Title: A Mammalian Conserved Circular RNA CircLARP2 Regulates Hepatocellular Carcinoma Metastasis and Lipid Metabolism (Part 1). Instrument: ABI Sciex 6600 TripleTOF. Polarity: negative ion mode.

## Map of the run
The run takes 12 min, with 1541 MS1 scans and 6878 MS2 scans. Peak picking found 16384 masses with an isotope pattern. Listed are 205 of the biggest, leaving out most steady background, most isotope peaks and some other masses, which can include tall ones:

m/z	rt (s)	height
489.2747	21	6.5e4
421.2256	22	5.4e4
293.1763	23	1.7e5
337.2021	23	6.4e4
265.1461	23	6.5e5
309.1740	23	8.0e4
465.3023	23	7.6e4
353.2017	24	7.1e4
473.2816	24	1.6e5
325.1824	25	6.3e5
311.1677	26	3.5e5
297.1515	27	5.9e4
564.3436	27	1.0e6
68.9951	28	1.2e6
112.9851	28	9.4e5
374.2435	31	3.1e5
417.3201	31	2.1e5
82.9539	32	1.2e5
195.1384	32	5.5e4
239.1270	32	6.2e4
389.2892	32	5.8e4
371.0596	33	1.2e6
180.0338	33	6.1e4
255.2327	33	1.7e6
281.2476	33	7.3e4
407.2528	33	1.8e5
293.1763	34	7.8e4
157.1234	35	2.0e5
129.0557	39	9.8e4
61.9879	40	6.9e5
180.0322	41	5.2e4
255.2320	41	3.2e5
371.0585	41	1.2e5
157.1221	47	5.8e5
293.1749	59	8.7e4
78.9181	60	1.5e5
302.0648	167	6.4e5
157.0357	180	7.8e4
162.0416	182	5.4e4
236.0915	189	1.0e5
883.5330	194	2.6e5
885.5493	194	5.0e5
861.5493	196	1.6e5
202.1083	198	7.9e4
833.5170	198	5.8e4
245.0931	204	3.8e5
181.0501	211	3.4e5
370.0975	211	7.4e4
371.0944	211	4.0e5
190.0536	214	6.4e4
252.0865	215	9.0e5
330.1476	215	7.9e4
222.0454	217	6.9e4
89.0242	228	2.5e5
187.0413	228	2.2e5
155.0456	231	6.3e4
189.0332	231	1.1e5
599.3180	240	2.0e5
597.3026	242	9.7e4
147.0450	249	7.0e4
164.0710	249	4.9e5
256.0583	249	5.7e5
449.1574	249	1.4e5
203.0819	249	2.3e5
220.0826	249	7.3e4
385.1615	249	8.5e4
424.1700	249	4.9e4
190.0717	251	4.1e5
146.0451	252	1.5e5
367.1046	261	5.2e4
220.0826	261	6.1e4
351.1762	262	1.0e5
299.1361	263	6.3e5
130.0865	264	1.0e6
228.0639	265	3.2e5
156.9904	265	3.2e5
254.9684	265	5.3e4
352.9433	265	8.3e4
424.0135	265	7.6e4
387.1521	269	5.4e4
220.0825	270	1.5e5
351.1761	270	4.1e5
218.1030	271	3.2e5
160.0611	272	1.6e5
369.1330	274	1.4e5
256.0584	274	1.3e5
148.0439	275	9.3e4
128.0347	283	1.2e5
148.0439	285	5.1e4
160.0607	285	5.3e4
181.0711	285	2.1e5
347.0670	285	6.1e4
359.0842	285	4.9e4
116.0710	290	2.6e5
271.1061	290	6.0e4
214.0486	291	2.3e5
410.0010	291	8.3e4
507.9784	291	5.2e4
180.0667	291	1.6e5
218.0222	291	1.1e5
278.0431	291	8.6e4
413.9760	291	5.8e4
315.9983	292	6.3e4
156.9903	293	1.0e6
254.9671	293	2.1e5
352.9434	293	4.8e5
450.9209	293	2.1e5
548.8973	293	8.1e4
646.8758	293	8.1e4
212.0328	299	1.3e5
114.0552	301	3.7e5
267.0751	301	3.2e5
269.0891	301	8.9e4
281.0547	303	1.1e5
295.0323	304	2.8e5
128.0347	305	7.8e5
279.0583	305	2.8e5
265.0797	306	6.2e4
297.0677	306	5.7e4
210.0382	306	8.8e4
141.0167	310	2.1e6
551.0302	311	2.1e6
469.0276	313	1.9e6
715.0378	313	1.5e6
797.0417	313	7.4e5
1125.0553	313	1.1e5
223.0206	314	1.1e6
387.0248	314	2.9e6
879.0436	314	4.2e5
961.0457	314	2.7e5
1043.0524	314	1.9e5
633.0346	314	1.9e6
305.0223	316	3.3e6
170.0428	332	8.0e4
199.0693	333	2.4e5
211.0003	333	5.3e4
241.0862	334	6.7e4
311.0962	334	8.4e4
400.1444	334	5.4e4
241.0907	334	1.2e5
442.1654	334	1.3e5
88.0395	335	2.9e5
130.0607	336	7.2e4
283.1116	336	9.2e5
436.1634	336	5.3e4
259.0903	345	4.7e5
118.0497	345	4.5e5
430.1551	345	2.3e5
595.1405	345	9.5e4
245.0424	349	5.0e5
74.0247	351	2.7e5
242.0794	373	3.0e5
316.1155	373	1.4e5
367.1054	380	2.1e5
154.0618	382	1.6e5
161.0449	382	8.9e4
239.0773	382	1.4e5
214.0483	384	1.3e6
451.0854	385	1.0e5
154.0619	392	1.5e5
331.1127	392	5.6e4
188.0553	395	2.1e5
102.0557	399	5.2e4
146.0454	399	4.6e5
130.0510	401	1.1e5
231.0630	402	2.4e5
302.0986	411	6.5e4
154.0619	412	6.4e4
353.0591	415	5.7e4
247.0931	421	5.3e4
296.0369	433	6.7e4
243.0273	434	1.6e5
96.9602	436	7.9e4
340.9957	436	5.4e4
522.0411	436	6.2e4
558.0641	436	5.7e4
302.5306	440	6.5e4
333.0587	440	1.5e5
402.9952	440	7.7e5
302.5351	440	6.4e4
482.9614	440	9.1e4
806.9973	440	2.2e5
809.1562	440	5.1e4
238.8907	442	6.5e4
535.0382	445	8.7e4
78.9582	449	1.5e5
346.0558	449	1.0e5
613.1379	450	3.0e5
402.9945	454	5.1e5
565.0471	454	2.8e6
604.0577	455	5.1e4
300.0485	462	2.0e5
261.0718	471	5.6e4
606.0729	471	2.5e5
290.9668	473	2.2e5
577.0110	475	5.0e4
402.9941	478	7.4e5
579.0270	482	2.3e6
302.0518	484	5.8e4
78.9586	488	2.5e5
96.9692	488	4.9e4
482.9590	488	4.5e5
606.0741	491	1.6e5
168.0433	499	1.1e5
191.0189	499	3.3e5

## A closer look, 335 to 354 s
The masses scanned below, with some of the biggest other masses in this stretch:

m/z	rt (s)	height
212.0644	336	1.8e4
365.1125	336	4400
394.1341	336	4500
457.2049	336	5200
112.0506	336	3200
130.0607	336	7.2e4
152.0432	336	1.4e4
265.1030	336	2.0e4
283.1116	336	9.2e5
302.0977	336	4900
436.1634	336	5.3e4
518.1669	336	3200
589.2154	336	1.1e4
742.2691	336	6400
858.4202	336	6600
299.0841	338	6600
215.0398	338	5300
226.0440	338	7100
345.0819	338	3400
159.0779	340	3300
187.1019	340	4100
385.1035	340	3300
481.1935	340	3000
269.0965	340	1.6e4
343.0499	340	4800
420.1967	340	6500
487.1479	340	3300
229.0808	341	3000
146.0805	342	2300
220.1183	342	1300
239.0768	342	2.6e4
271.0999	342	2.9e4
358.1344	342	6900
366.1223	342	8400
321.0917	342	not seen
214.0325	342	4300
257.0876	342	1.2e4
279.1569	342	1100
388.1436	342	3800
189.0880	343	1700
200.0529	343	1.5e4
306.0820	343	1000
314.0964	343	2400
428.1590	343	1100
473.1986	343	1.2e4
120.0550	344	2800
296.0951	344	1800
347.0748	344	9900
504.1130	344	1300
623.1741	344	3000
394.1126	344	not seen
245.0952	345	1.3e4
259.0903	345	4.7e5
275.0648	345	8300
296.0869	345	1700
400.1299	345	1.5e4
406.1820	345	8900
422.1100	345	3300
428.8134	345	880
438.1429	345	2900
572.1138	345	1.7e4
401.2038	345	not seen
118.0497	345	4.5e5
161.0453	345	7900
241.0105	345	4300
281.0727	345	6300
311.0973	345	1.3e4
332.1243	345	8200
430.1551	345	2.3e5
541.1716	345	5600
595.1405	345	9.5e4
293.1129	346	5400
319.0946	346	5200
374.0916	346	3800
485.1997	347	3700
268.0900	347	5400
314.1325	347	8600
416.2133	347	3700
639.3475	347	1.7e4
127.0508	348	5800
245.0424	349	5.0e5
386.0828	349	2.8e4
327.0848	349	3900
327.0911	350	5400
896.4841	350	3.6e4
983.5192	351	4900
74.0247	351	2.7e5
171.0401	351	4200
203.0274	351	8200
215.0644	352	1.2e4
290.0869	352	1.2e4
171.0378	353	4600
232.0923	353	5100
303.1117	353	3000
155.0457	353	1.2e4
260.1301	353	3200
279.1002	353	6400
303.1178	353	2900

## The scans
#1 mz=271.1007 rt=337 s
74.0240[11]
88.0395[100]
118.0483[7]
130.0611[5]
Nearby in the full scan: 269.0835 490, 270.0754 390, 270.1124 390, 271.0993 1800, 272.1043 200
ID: Low-mass fragments fit 88.0395 C3H6NO2-, 74.0240 C2H4NO2-.

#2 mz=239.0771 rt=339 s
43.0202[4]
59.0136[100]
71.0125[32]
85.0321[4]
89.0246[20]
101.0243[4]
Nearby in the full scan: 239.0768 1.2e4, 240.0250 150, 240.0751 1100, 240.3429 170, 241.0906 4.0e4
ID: Composition C8H15O8-; not identified further. Estimated probability 0.99.
Possible structures for C8H16O8 [M-H]- (probability): 2-(2,2-dihydroxyethoxy)-6-(hydroxymethyl)oxane-3,4,5-triol, OCC1OC(OCC(O)O)C(O)C(O)C1O, p=0.11; glycero-galacto-Octulose, OCC(O)C1OC(O)(CO)C(O)C(O)C1O, p=0.06; 2-(1,2-dihydroxyethoxy)-6-(hydroxymethyl)oxane-3,4,5-triol, OCC(O)OC1OC(CO)C(O)C(O)C1O, p=0.05; 6-(1,2,3-trihydroxypropyl)oxane-2,3,4,5-tetrol, OCC(O)C(O)C1OC(O)C(O)C(O)C1O, p=0.04; something else, p=0.74
Assigned peaks: 59.0136 C2H3O2-; 71.0125 C3H3O2-; 89.0246 C3H5O3-

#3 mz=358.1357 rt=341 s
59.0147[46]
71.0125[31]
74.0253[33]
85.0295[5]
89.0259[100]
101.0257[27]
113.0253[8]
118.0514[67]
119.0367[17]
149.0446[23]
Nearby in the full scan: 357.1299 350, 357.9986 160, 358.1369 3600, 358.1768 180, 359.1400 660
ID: Composition C12H24NO11-; not identified further. Estimated probability 0.91.
Assigned peaks: 59.0147 C2H3O2-; 71.0125 C3H3O2-; 74.0253 C2H4NO2-; 85.0295 C4H5O2-; 89.0259 C3H5O3-; 101.0257 C4H5O3-; 113.0253 C5H5O3-; 118.0514 C4H8NO3-; 149.0446 C5H9O5-

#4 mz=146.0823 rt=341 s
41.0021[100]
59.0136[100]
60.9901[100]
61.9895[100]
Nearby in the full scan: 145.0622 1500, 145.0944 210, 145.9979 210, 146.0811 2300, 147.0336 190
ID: Composition C6H12NO3-; not identified further. Estimated probability 0.95.
Assigned peaks: 41.0021 C2HO-; 59.0136 C2H3O2-

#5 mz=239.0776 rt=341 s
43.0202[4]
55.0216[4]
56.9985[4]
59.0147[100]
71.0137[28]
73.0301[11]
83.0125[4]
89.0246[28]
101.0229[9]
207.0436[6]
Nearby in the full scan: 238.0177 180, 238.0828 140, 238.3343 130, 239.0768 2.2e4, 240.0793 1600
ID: Composition C8H15O8-; not identified further. Estimated probability 0.99.
Possible structures for C8H16O8 [M-H]- (probability): 2-(2,2-dihydroxyethoxy)-6-(hydroxymethyl)oxane-3,4,5-triol, OCC1OC(OCC(O)O)C(O)C(O)C1O, p=0.11; glycero-galacto-Octulose, OCC(O)C1OC(O)(CO)C(O)C(O)C1O, p=0.06; 2-(1,2-dihydroxyethoxy)-6-(hydroxymethyl)oxane-3,4,5-triol, OCC(O)OC1OC(CO)C(O)C(O)C1O, p=0.05; 6-(1,2,3-trihydroxypropyl)oxane-2,3,4,5-tetrol, OCC(O)C(O)C1OC(O)C(O)C(O)C1O, p=0.04; something else, p=0.74
Assigned peaks: 43.0202 C2H3O-; 56.9985 C2HO2-; 59.0147 C2H3O2-; 71.0137 C3H3O2-; 73.0301 C3H5O2-; 83.0125 C4H3O2-; 89.0246 C3H5O3-; 101.0229 C4H5O3-

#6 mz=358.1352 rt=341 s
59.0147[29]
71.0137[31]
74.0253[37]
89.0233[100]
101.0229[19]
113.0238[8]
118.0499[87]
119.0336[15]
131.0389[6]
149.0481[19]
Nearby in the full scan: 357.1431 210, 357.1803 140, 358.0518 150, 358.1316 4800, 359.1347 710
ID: Composition C12H24NO11-; not identified further. Estimated probability 0.91.
Assigned peaks: 59.0147 C2H3O2-; 71.0137 C3H3O2-; 74.0253 C2H4NO2-; 89.0233 C3H5O3-; 101.0229 C4H5O3-; 113.0238 C5H5O3-; 118.0499 C4H8NO3-; 119.0336 C4H7O4-

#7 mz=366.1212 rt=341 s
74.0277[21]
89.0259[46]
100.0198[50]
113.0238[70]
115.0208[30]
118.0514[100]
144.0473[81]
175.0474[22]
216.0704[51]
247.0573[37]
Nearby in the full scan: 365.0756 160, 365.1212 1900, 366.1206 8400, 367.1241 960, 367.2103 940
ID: No confident match or formula.

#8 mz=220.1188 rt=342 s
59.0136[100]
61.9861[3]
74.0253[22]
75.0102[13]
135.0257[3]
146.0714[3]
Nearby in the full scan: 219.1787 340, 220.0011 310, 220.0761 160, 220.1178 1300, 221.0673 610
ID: Ion C9H18NO5-, likely [M-H]- of C9H19NO5; structure open. Estimated probability 0.86.
Assigned peaks: 59.0136 C2H3O2-; 74.0253 C2H4NO2-; 75.0102 C2H3O3-

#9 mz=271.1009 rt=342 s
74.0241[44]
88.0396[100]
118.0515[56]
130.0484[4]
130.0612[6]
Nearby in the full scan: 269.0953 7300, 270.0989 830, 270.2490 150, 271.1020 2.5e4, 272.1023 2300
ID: Low-mass fragments fit 88.0396 C3H6NO2-, 74.0241 C2H4NO2-. Commonly read as 74.0241 (glycinate), though other structures fit.

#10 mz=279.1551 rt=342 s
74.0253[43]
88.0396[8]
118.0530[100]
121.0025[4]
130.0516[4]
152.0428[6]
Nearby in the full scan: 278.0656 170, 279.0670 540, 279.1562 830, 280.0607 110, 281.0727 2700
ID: Tentative formulas, best first: C11H23N2O6- 0.51. If C11H23N2O6-: assigned ions: 130.0516 C5H8NO3-, 88.0396 C3H6NO2-, 74.0253 C2H4NO2-. The spectrum may be mixed.

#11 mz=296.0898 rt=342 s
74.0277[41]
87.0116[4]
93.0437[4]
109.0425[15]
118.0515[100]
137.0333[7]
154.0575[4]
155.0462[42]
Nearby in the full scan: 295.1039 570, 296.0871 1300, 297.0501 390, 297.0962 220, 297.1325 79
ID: Composition C12H14N3O6-; not identified further. Another ion of the same compound would help confirm this. Estimated probability 0.96.
Assigned peaks: 118.0515 C4H8NO3-; 155.0462 C6H7N2O3-

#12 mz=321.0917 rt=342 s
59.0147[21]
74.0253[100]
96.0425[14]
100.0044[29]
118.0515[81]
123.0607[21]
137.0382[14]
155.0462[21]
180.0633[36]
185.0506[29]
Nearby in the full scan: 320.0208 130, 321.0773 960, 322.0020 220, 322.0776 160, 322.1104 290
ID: Low-mass fragments fit 100.0044 C3H2NO3-, 74.0253 C2H4NO2-, 59.0147 C2H3O2-. Commonly read as 74.0253 (glycinate), though other structures fit.

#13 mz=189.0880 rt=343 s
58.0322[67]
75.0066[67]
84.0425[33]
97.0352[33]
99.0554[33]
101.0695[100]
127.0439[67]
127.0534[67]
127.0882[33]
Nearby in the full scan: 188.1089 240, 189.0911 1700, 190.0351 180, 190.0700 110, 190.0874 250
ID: Ion C7H13N2O4-, likely [M-H]- of C7H14N2O4; structure open. Much of the strong signal is not assigned to this ion.

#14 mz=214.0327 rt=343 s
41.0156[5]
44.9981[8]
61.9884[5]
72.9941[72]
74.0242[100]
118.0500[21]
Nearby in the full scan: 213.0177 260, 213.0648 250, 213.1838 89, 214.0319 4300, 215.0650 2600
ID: Tentative formulas, best first: C6H7F3NO4- 0.13. Low-mass fragments fit 118.0500 C4H8NO3-, 74.0242 C2H4NO2-, 72.9941 C2HO3-. Commonly read as 74.0242 (glycinate), though other structures fit.

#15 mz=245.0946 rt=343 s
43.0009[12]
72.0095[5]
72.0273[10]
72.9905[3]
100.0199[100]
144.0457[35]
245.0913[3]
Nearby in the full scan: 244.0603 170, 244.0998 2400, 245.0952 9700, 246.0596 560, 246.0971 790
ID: Tentative formulas, best first: C13H13N2O3- 0.33. Low-mass fragments fit 72.0095 C2H2NO2-.

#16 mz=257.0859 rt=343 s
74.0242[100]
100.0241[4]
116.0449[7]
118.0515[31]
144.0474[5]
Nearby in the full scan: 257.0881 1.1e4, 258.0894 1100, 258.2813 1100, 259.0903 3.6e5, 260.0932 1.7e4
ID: Composition C8H17O9-; not identified further. Another ion of the same compound would help confirm this. Much of the strong signal is not assigned to this ion.

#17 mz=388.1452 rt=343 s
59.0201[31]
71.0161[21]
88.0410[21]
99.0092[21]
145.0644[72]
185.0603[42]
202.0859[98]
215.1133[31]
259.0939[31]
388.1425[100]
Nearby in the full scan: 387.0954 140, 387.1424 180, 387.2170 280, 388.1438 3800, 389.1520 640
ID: Low-mass fragments fit 99.0092 C4H3O3-, 88.0410 C3H6NO2-.

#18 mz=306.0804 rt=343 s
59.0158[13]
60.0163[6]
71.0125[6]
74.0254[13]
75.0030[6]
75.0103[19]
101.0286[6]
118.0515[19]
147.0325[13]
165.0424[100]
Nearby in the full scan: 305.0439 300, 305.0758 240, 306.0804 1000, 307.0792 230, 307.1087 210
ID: Best ion formula, uncertain: C11H16NO9-. Possibly formed in the source. Estimated probability 0.71.
Assigned peaks: 71.0125 C3H3O2-; 74.0254 C2H4NO2-; 75.0103 C2H3O3-; 118.0515 C4H8NO3-

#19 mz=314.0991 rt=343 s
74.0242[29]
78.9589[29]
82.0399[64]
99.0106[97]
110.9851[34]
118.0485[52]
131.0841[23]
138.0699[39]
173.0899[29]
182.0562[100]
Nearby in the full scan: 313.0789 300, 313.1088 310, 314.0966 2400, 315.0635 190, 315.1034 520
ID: Ion C12H16N3O7-, likely [M-H]- of C12H17N3O7; structure open. Estimated probability 0.96. Class: Purine nucleosides.
Assigned peaks: 74.0242 C2H4NO2-; 82.0399 C3H4N3-; 131.0841 C5H11N2O2-; 182.0562 C7H8N3O3-

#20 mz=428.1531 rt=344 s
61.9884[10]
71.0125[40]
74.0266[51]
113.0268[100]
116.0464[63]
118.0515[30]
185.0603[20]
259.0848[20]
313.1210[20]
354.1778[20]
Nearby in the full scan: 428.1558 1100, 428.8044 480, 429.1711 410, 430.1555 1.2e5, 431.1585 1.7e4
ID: Low-mass fragments fit 71.0125 C3H3O2-. The spectrum may be mixed.

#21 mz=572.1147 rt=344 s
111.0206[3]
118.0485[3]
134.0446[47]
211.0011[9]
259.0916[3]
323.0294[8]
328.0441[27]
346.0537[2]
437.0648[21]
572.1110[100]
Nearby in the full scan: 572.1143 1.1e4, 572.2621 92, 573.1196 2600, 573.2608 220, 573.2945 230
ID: Composition C19H23N7O12P-; not identified further. Estimated probability 1.00.

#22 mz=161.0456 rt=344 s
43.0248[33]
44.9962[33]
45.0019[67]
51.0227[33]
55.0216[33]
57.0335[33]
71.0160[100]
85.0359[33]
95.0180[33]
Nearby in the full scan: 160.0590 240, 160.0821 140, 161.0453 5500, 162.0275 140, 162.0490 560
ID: Best ion formula, uncertain: C6H9O5-. Much of the strong signal is not assigned to this ion.

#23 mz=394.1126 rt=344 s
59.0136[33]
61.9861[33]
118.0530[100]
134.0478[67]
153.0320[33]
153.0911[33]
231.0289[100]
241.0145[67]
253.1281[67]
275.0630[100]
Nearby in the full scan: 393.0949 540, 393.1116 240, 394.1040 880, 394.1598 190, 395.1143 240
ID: Best ion formula, uncertain: C12H25ClNO11-. Another ion of the same compound would help confirm this. Estimated probability 0.87.
Assigned peaks: 59.0136 C2H3O2-; 153.0320 C5H10ClO3-; 153.0911 C9H13O2-; 231.0289 C6H12ClO7-; 253.1281 C10H21O7-; 275.0630 C7H15O11-

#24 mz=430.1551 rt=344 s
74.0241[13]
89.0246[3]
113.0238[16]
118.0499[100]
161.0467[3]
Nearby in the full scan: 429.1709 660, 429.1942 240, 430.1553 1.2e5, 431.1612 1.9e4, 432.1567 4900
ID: Best ion formula, uncertain: C15H28NO13-. Estimated probability 0.50.
Assigned peaks: 74.0241 C2H4NO2-; 113.0238 C5H5O3-; 118.0499 C4H8NO3-

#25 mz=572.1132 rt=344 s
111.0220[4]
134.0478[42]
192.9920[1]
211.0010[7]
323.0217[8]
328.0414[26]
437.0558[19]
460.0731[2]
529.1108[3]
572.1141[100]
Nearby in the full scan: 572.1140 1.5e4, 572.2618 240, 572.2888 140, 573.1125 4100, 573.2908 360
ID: Composition C19H23N7O12P-; not identified further. Estimated probability 0.98.
Assigned peaks: 111.0220 C2H8O3P-; 529.1108 C18H22N6O11P-; 572.1141 C19H23N7O12P- (precursor)

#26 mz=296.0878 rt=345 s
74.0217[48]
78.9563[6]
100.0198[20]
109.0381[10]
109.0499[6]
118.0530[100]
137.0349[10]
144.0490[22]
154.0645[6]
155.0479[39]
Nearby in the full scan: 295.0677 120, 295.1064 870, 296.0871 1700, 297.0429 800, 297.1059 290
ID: Composition C12H14N3O6-; not identified further. Another ion of the same compound would help confirm this. Estimated probability 0.93.
Assigned peaks: 109.0499 C3H9O4-; 137.0349 C6H5N2O2-

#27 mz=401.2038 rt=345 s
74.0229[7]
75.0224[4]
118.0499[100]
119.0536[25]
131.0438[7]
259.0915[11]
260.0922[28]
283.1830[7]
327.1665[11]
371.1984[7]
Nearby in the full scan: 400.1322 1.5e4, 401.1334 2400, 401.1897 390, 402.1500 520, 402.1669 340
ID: Best ion formula, uncertain: C17H29N4O7-. Another ion of the same compound would help confirm this. Estimated probability 0.85.
Assigned peaks: 118.0499 C4H8NO3-; 259.0915 C10H15N2O6-; 260.0922 C14H14NO4-; 327.1665 C14H23N4O5-

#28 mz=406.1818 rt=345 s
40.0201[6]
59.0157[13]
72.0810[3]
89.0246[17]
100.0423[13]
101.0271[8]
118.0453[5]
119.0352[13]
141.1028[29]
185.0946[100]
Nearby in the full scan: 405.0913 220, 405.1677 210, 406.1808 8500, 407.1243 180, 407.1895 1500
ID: Ion C16H28N3O9-, likely [M-H]- of C16H29N3O9; structure open. Estimated probability 0.86.
Assigned peaks: 40.0201 C2H2N-; 89.0246 C3H5O3-; 119.0352 C4H7O4-; 141.1028 C7H13N2O-; 185.0946 C8H13N2O3-

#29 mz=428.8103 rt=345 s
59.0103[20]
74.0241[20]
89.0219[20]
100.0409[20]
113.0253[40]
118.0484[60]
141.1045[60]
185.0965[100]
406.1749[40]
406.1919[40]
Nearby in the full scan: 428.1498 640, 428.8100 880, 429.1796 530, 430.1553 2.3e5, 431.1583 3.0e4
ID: Low-mass fragments fit 141.1045 C7H13N2O-, 113.0253 C5H5O3-, 100.0409 C4H6NO2-, 74.0241 C2H4NO2-. Commonly read as 113.0253 (hexuronic acid or hexose fragment), 74.0241 (glycinate), though other structures fit. The spectrum may be mixed.

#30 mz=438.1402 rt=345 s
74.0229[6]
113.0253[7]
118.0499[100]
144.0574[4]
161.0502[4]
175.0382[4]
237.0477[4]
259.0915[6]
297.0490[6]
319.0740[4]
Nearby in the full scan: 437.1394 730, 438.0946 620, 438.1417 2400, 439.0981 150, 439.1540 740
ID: Low-mass fragments fit 118.0499 C4H8NO3-, 113.0253 C5H5O3-.

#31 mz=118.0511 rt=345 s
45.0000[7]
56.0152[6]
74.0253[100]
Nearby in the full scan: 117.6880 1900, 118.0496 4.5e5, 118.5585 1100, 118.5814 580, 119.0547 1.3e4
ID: Likely threonine, CC(O)C(N)C(=O)O (C4H9NO3, [M-H]-). Estimated probability 0.73.
Possible structures for C4H9NO3 [M-H]- (probability): threonine, CC(O)C(N)C(=O)O, p=0.73; 1-amino-1,3-dihydroxybutan-2-one, CC(O)C(=O)C(N)O, p=0.05; CC(O)C(O)C=NO (in silico), p=0.03; something else, p=0.19
Assigned peaks: 56.0152 C2H2NO-; 74.0253 C2H4NO2- glycinate

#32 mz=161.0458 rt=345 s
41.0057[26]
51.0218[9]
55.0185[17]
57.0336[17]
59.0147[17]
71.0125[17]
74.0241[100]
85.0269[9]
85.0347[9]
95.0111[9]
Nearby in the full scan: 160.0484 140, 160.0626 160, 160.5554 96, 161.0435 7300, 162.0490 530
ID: Best ion formula, uncertain: C6H9O5-. Much of the strong signal is not assigned to this ion.

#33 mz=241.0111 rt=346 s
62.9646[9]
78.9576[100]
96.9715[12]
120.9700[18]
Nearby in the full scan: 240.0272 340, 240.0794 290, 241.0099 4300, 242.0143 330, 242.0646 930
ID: Ion C6H10O8P-, likely [M-H]- of C6H11O8P; structure open. Estimated probability 0.96.
Possible structures for C6H11O8P [M-H]- (probability): O=P1(O)OC2OC(C(O)CO)C(O)C2O1, p=0.16; Inositol cyclic phosphate, O=P1(O)OC2C(O)C(O)C(O)C(O)C2O1, p=0.10; O=P1(O)OC2OC(CO)C(O)C(O)C2O1, p=0.06; something else, p=0.68
Assigned peaks: 78.9576 O3P-; 120.9700 C2H2O4P-

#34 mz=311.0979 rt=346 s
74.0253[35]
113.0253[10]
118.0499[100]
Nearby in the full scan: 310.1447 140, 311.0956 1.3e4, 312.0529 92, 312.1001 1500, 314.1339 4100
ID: Composition C11H19O10-; not identified further. A better scan would help confirm this. Much of the strong signal is not assigned to this ion.

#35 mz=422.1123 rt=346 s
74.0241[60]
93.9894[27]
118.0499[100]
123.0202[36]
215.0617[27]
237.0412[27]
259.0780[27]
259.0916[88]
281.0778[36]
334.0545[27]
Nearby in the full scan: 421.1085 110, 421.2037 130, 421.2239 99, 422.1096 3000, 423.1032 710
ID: Tentative formulas, best first: C18H21N3O7P- 0.16; C19H21ClN3O6- 0.10. Low-mass fragments fit 118.0499 C4H8NO3-, 74.0241 C2H4NO2-. Commonly read as 74.0241 (glycinate), though other structures fit.

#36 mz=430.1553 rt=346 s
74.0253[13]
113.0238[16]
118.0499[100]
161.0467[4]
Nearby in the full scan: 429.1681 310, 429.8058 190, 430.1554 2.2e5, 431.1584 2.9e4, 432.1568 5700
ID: Best ion formula, uncertain: C15H28NO13-. Estimated probability 0.50.
Assigned peaks: 74.0253 C2H4NO2-; 113.0238 C5H5O3-; 118.0499 C4H8NO3-; 161.0467 C6H9O5-

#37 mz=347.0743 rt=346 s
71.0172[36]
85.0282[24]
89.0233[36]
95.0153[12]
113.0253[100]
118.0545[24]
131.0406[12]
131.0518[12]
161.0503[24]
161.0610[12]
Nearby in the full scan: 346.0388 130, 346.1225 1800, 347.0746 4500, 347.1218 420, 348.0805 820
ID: Elutes with scan 34, and together they fit one molecule, C11H20O10, as [M-H]- there and [M+Cl]- here. That would make the ion C11H20ClO10-.
Assigned peaks: 85.0282 C4H5O2-; 89.0233 C3H5O3-; 95.0153 C5H3O2-; 113.0253 C5H5O3-; 161.0610 C10H9O2-

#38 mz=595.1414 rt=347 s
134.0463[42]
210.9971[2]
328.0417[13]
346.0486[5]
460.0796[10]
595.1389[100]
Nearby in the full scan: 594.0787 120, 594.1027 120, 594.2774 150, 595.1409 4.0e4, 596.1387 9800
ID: Ion C20H24N10O10P-, likely [M-H]- of C20H25N10O10P; structure open. Estimated probability 0.98. Class: Purine nucleotides.
Possible structures for C20H25N10O10P [M-H]- (probability): Nc1ncnc2c1ncn2C1OC(COP(=O)(O)OC2C(CO)OC(n3cnc4c(N)ncnc43)C2O)C(O)C1O, p=0.43; Nc1ncnc2c1ncn2C1OC(COP(=O)(O)OC2C(O)C(CO)OC2n2cnc3c(N)ncnc32)C(O)C1O, p=0.10; COC1OC(n2cnc3c(N)ncnc32)C(O)C1OP(=O)(O)OCC1OC(n2cnc3c(N)ncnc32)C(O)C1O, p=0.09; Nc1ncnc2c1ncn2C1OC(CO)C(OP(=O)(O)OC2C(CO)OC(n3cnc4c(N)ncnc43)C2O)C1O, p=0.06; Nc1ncnc2c1ncn2C1OC(COP(=O)(O)OCC2OC(n3cnc4c(N)ncnc43)C(O)C2O)C(O)C1O, p=0.04; something else, p=0.28

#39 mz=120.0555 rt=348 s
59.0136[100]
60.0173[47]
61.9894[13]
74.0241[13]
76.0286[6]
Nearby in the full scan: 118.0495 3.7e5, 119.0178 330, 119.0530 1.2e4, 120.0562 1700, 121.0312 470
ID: Low-mass fragments fit 59.0136 C2H3O2-. The spectrum may be mixed.

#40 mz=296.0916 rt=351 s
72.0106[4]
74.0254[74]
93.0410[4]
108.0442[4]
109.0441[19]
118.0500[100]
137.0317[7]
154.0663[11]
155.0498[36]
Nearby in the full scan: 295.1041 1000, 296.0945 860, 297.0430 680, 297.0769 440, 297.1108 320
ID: Tentative formulas, best first: C9H18N3O6S- 0.14. Low-mass fragments fit 118.0500 C4H8NO3-, 74.0254 C2H4NO2-. Commonly read as 74.0254 (glycinate), though other structures fit.

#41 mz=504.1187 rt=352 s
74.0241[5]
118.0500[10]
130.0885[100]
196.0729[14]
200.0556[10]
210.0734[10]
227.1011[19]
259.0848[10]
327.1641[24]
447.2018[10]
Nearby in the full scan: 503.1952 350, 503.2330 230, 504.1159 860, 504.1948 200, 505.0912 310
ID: Low-mass fragments fit 130.0885 C6H12NO2-, 118.0500 C4H8NO3-.

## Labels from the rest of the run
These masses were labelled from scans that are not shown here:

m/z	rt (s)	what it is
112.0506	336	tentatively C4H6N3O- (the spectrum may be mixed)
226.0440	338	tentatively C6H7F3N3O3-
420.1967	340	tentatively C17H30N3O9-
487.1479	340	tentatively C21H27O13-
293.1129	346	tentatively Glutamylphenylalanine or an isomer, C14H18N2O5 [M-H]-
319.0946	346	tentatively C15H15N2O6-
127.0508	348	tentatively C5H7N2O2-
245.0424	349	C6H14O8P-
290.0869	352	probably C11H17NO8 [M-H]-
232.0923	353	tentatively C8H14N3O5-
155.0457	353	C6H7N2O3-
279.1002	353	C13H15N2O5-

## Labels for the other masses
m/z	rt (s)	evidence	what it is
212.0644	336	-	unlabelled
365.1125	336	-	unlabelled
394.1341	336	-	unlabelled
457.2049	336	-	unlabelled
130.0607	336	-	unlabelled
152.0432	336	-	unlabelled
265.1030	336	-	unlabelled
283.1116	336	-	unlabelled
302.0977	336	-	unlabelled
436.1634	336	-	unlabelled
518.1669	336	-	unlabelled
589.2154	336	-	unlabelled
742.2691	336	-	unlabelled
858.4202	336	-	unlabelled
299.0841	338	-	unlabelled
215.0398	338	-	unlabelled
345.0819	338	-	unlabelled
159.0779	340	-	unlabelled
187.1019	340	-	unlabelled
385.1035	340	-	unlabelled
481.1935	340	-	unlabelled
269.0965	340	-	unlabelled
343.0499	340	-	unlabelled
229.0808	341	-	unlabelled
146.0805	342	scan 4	C6H12NO3-
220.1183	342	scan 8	probably C9H19NO5 [M-H]-
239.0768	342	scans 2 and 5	C8H15O8-
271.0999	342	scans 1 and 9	unlabelled
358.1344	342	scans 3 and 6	C12H24NO11-
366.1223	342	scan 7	unlabelled
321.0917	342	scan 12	unlabelled
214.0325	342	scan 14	unlabelled
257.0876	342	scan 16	probably C8H17O9- (the spectrum may be mixed)
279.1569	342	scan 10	unlabelled
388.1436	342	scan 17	unlabelled
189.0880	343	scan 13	probably C7H14N2O4 [M-H]- (the spectrum may be mixed)
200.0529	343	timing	probably [M-H+CH3COONa]- of the molecule that gives 118.0497 (likely threonine)
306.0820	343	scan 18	tentatively C11H16NO9-
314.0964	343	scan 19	probably C12H17N3O7 [M-H]-
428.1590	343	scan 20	unlabelled
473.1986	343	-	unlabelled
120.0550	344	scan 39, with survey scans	probably an isotope peak of 118.0497
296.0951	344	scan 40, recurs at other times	unlabelled (perhaps background, or a peak's tail)
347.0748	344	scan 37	probably C11H20O10 [M+Cl]-
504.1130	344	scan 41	unlabelled
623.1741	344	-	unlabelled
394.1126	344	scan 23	tentatively C12H25ClNO11- (not in the survey scan, so doubtful)
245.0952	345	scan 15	unlabelled
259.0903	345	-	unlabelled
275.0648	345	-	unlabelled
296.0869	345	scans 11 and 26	probably C12H14N3O6-
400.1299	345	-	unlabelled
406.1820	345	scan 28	probably C16H29N3O9 [M-H]-
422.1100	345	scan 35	unlabelled
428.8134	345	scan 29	unlabelled
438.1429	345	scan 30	unlabelled
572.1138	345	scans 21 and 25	C19H23N7O12P-
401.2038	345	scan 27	tentatively C17H29N4O7- (not in the survey scan, so doubtful)
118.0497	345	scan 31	likely threonine, C4H9NO3 [M-H]-
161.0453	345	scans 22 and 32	tentatively C6H9O5- (the spectrum may be mixed)
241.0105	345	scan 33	probably C6H11O8P [M-H]-
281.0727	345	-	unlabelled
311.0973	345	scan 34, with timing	probably [M-H]- of the molecule that gives 347.0748 (C11H20O10)
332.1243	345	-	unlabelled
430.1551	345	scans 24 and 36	tentatively C15H28NO13-
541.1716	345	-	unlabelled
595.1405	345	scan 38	probably C20H25N10O10P [M-H]-
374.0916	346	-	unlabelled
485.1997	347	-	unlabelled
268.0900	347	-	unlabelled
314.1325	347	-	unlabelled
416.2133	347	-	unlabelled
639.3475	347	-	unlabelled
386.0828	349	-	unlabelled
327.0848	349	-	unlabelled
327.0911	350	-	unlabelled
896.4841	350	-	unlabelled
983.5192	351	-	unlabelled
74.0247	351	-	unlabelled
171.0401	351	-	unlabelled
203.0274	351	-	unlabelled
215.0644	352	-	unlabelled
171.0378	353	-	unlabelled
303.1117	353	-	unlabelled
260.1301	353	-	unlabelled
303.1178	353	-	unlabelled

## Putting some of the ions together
- At 344 s, 2 masses probably come from one molecule, C11H20O10: 347.0748 [M+Cl]- and 311.0973 [M-H]-.
- At 345 s, 2 masses probably come from one molecule, likely threonine (C4H9NO3): 118.0497 [M-H]- and 200.0529 [M-H+CH3COONa]-.